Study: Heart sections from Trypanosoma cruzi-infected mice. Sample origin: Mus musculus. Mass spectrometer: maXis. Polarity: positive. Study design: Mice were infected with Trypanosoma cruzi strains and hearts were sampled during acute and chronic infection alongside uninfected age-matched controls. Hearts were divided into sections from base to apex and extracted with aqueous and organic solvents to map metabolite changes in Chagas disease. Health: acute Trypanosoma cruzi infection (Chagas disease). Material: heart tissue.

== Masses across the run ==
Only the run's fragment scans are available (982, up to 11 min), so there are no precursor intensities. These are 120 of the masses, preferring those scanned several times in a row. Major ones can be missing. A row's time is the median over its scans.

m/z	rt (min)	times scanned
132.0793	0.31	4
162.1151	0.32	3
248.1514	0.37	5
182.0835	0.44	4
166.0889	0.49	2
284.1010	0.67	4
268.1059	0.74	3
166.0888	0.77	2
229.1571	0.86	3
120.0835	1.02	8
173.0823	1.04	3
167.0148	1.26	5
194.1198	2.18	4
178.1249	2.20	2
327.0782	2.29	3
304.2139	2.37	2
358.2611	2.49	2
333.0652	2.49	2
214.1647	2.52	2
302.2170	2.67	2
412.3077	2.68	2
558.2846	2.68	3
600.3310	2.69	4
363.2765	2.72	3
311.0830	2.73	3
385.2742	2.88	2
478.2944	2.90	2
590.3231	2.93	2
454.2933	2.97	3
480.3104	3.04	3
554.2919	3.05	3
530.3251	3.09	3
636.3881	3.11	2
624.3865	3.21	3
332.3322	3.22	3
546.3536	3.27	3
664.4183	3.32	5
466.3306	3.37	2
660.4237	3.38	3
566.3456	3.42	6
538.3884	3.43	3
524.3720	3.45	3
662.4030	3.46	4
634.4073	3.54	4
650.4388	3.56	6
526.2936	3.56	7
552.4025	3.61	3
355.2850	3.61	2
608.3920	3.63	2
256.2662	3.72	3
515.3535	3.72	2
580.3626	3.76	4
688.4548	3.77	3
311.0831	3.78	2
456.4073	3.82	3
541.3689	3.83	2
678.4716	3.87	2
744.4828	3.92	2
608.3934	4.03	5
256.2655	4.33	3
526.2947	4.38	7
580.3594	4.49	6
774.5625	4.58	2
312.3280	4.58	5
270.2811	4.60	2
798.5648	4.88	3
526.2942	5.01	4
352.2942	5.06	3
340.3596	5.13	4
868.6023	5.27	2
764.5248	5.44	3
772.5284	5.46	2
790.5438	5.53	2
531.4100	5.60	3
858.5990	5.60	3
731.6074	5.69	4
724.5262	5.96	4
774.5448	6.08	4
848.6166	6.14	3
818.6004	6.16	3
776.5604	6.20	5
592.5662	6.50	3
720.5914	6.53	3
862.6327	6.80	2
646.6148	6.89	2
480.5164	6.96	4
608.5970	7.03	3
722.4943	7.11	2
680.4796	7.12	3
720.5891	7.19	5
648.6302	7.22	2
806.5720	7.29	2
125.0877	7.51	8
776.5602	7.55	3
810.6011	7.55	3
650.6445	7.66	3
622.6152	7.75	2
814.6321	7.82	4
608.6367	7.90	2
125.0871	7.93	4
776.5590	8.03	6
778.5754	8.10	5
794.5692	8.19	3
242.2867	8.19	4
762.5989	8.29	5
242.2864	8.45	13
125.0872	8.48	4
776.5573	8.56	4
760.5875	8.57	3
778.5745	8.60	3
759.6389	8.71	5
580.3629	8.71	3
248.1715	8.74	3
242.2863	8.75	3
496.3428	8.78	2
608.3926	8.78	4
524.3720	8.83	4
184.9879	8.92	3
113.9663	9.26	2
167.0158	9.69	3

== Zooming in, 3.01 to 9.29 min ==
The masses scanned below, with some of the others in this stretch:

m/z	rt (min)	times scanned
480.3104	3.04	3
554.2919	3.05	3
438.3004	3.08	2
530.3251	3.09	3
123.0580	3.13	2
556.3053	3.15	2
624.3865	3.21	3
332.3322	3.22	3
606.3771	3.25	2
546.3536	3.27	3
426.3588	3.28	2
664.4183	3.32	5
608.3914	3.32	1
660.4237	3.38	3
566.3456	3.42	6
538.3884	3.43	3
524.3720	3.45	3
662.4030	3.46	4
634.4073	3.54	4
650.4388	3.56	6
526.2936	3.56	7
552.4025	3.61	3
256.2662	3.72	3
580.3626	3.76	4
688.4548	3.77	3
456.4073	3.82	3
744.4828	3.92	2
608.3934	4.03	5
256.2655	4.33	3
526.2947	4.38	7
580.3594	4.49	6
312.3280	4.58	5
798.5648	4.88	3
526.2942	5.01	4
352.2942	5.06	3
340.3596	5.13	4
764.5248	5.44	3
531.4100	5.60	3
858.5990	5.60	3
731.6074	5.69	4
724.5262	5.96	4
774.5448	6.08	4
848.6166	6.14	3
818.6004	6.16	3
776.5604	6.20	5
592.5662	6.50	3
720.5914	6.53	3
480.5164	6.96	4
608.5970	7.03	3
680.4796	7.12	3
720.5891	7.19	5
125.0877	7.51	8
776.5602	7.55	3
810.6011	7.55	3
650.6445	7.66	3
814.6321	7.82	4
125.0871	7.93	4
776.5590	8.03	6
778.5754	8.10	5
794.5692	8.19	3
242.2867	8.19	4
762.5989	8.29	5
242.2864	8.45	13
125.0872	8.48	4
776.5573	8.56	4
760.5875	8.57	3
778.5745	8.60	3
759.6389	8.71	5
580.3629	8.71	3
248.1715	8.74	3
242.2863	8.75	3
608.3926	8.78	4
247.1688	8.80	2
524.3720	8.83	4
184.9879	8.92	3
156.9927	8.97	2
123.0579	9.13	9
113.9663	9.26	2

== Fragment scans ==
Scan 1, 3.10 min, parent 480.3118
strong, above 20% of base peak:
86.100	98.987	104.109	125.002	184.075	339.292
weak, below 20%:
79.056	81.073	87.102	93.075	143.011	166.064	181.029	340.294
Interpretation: The ion is C23H47NO7P+. Likely class: Glycerophospholipids. This scan alone may not settle the call.
Fragment ions: 79.056 C6H7+; 143.011 C2H8O5P+; 339.292 C21H39O3+

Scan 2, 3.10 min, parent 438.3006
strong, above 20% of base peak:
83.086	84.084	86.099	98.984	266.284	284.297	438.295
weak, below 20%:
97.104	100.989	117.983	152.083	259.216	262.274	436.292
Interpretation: Tentatively the lipid LPE O-16:1 (C21H44NO6P, [M+H]+).

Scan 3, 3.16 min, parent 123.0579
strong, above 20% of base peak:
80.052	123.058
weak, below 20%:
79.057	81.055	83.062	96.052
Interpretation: Ion formula probably C4H12O2P+. Possibly formed in the source.

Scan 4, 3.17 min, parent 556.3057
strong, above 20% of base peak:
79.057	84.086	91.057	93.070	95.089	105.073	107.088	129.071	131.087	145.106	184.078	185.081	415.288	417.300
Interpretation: The ion is C28H47NO8P+. This scan alone may not settle the call. Much of the strong signal is not assigned to this ion.

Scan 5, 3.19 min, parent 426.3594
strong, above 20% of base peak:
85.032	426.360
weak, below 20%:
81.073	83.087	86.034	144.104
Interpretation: The ion is C25H48NO4+. Much of the strong signal is not assigned to this ion.

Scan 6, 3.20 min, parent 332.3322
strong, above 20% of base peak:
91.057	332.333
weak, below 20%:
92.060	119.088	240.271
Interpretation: The ion is C23H42N+. This scan alone may not settle the call. Much of the strong signal is not assigned to this ion.

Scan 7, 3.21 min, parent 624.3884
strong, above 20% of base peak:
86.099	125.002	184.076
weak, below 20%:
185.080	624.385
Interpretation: Tentatively the lipid PC 22:1;O2 (C30H58NO10P, [M+H]+).

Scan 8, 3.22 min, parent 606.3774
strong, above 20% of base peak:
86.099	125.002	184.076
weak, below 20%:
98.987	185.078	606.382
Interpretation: Comes out with scan 7, and the two masses fit one molecule, C30H58NO10P, as [M+H]+ there and [M+H-H2O]+ here. Going by this scan only: Tentatively the lipid PC 22:2;O (C30H56NO9P, [M+H]+).

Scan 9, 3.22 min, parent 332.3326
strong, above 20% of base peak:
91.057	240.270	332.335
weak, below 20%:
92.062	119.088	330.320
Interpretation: The ion is C23H42N+. This scan alone may not settle the call. Much of the strong signal is not assigned to this ion.

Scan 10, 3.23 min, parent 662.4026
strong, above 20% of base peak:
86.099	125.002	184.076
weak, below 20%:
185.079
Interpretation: Ion formula probably C33H61NO10P+.

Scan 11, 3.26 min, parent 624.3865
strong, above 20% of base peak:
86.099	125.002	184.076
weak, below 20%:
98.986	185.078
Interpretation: Tentatively the lipid PC 22:1;O2 (C30H58NO10P, [M+H]+).
Fragment ions: 98.986 H4O4P+

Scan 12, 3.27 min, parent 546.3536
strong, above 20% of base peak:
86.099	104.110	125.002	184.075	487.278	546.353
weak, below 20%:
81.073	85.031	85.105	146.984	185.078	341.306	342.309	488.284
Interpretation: Tentatively the lipid LPC 18:0 (C26H54NO7P, [M+Na]+).
Fragment ions: 146.984 C4H4O4P+; 341.306 C21H41O3+; 487.278 C23H45NaO7P+ loss of C3H9N; 546.353 C26H54NNaO7P+ precursor

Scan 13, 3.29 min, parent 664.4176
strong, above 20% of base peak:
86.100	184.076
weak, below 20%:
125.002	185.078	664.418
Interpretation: Ion formula probably C33H63NO10P+.

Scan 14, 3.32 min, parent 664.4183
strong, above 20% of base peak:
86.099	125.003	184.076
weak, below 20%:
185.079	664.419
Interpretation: Ion formula probably C33H63NO10P+.

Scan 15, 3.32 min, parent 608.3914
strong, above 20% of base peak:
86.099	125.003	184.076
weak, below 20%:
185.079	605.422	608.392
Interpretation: Tentatively the lipid PC 22:1;O (C30H58NO9P, [M+H]+).

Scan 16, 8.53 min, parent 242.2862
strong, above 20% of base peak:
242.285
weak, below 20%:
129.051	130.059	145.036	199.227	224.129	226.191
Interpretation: Ion formula probably C16H36N+. This scan alone may not settle the call.

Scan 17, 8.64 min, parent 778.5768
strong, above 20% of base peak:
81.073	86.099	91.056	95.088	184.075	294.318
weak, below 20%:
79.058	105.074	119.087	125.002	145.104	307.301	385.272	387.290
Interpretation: Ion formula probably C45H81NO7P+. Likely class: Glycerophospholipids.
Fragment ions: 91.056 C7H7+; 119.087 C9H11+; 294.318 C20H40N+; 307.301 C21H39O+; 387.290 C25H39O3+

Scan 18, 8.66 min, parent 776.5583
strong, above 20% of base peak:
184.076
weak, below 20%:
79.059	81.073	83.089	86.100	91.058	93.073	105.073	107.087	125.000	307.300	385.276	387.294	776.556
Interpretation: Ion formula probably C45H79NO7P+.
Fragment ions: 107.087 C8H11+; 307.300 C21H39O+; 776.556 C45H79NO7P+ precursor

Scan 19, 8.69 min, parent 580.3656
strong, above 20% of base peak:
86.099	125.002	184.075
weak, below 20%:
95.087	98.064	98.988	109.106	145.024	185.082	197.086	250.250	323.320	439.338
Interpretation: C28H55NO9P+; most likely C28H54NO9P as [M+H]+. No structure assigned. This scan alone may not settle the call.
Fragment ions: 95.087 C7H11+; 250.250 C17H32N+

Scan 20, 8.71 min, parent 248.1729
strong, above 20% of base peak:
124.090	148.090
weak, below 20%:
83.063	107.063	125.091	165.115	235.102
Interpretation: Ion formula probably C12H19N6+. The selected precursor is its M+1 isotope peak.

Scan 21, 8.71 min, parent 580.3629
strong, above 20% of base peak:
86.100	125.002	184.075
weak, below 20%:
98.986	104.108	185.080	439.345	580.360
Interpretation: C28H55NO9P+; most likely C28H54NO9P as [M+H]+. No structure assigned.
Fragment ions: 98.986 H4O4P+; 104.108 C5H14NO+; 439.345 C26H47O5+; 580.360 C28H55NO9P+ precursor

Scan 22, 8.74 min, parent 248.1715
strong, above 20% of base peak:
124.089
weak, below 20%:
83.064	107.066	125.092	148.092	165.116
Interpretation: Ion formula probably C12H19N6+. The selected precursor is its M+1 isotope peak.

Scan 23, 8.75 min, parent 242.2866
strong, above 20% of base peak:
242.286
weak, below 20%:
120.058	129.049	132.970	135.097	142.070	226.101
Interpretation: Ion formula probably C16H36N+. This scan alone may not settle the call.

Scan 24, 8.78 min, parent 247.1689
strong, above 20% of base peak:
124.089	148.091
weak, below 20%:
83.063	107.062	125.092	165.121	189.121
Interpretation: Ion formula probably C12H19N6+. This scan alone may not settle the call. Much of the strong signal is not assigned to this ion.

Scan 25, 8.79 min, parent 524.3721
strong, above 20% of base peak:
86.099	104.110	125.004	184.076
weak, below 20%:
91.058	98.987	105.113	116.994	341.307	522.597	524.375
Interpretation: The ion is C26H55NO7P+. This scan alone may not settle the call.
Fragment ions: 341.307 C21H41O3+; 524.375 C26H55NO7P+ precursor

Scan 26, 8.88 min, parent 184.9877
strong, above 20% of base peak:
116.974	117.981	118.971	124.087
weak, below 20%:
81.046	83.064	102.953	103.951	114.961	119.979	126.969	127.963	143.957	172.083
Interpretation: Reads as inorganic or metal-containing ion.

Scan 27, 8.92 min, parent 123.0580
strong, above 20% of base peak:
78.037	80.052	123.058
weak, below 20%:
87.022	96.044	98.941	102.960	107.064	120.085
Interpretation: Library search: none. No formula scored well. Precursor loses HNCO to 80.052, CH3NO to 78.037.

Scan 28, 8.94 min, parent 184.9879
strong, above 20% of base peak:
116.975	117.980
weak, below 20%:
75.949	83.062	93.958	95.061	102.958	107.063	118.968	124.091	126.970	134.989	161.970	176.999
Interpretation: Reads as inorganic or metal-containing ion.

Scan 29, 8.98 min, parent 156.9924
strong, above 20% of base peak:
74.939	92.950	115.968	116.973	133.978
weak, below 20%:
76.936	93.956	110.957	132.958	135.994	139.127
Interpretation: Reads as inorganic or metal-containing ion.

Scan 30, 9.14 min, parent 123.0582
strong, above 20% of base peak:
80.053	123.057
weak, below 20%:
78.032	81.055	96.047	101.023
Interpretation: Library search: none. No formula scored well. Precursor loses HCN to 96.047, HNCO to 80.053.

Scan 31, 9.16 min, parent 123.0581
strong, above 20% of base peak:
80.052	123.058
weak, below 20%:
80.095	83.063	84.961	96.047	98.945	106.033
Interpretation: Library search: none. No formula scored well. Precursor loses HCN to 96.047, HNCO to 80.052.

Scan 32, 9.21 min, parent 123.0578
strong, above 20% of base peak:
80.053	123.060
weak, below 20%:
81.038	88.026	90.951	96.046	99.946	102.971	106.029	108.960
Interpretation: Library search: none. No formula scored well. Precursor loses HCN to 96.046, HNCO to 80.053. By mass alone: 96.046 C5H6NO+.

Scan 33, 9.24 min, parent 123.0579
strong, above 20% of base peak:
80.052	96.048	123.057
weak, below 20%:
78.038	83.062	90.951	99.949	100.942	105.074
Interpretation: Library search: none. No formula scored well. Precursor loses HCN to 96.048, HNCO to 80.052. By mass alone: 83.062 C4H7N2+.

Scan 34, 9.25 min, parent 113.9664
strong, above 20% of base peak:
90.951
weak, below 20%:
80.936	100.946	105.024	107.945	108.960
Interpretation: Reads as inorganic or metal-containing ion. This scan alone may not settle the call.

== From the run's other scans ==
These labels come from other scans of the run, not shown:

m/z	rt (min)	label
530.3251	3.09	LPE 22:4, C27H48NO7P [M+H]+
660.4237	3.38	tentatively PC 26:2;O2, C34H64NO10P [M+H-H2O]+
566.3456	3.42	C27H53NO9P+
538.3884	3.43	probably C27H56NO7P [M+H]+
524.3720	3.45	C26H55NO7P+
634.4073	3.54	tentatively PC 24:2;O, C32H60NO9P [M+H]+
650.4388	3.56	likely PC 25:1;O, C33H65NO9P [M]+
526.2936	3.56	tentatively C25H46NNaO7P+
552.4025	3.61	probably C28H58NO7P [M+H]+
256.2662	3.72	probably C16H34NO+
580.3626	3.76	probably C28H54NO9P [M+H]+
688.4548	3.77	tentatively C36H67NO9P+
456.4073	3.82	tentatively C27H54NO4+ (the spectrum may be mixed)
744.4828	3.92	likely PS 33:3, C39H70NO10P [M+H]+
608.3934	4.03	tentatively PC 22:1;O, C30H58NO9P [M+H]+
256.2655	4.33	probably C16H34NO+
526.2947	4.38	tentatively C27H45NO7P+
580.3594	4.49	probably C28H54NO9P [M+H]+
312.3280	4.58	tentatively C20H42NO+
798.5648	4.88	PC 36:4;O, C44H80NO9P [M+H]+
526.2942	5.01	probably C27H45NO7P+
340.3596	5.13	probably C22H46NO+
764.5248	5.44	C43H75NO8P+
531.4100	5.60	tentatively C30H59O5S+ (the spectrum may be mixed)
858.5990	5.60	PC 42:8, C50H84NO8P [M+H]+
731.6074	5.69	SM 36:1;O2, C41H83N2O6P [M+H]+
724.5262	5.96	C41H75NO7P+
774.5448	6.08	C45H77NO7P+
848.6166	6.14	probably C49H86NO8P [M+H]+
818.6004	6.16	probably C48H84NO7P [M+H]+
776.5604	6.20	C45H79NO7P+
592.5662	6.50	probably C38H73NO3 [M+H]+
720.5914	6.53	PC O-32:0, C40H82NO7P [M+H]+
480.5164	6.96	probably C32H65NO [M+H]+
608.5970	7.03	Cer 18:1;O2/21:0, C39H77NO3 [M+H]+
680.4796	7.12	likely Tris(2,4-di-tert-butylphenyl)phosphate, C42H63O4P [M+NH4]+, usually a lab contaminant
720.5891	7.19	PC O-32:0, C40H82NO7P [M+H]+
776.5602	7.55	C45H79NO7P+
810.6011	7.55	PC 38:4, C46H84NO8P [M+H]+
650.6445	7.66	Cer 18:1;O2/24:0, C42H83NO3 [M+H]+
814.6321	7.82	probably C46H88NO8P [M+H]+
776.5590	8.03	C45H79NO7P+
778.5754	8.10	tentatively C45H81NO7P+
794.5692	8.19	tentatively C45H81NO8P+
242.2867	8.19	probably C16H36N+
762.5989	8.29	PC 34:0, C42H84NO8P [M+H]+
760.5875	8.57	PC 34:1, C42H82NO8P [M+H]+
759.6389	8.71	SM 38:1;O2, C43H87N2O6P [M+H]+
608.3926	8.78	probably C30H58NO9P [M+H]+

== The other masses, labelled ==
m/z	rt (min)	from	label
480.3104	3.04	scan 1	probably C23H47NO7P+
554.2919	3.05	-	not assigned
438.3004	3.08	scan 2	tentatively LPE O-16:1, C21H44NO6P [M+H]+
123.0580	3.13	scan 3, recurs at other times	tentatively C4H12O2P+ (perhaps background, or a peak's tail)
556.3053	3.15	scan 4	probably C28H47NO8P+ (the spectrum may be mixed)
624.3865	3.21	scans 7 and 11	tentatively PC 22:1;O2, C30H58NO10P [M+H]+
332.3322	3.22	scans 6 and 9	probably C23H42N+ (the spectrum may be mixed)
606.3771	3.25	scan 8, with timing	tentatively PC 22:2;O, C30H56NO9P [M+H]+, though it may just be [M+H-H2O]+ of the molecule that gives 624.3865 (tentatively PC 22:1;O2)
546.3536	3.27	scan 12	tentatively LPC 18:0, C26H54NO7P [M+Na]+
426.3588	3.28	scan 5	probably C25H48NO4+ (the spectrum may be mixed)
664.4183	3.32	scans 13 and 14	tentatively C33H63NO10P+
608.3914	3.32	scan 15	tentatively PC 22:1;O, C30H58NO9P [M+H]+
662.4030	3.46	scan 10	tentatively C33H61NO10P+
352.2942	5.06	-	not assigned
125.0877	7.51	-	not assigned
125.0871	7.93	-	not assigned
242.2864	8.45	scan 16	tentatively C16H36N+
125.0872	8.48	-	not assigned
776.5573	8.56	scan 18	tentatively C45H79NO7P+
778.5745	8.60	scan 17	tentatively C45H81NO7P+
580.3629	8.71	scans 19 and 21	probably C28H54NO9P [M+H]+
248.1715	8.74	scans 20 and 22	perhaps an isotope peak of C12H19N6+
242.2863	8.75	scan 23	tentatively C16H36N+
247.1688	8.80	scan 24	tentatively C12H19N6+ (the spectrum may be mixed)
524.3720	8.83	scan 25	probably C26H55NO7P+
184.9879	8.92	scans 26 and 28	probably an inorganic or metal-containing ion
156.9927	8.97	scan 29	probably an inorganic or metal-containing ion
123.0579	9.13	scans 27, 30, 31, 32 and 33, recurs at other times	not assigned (perhaps background, or a peak's tail)
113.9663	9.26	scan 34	probably an inorganic or metal-containing ion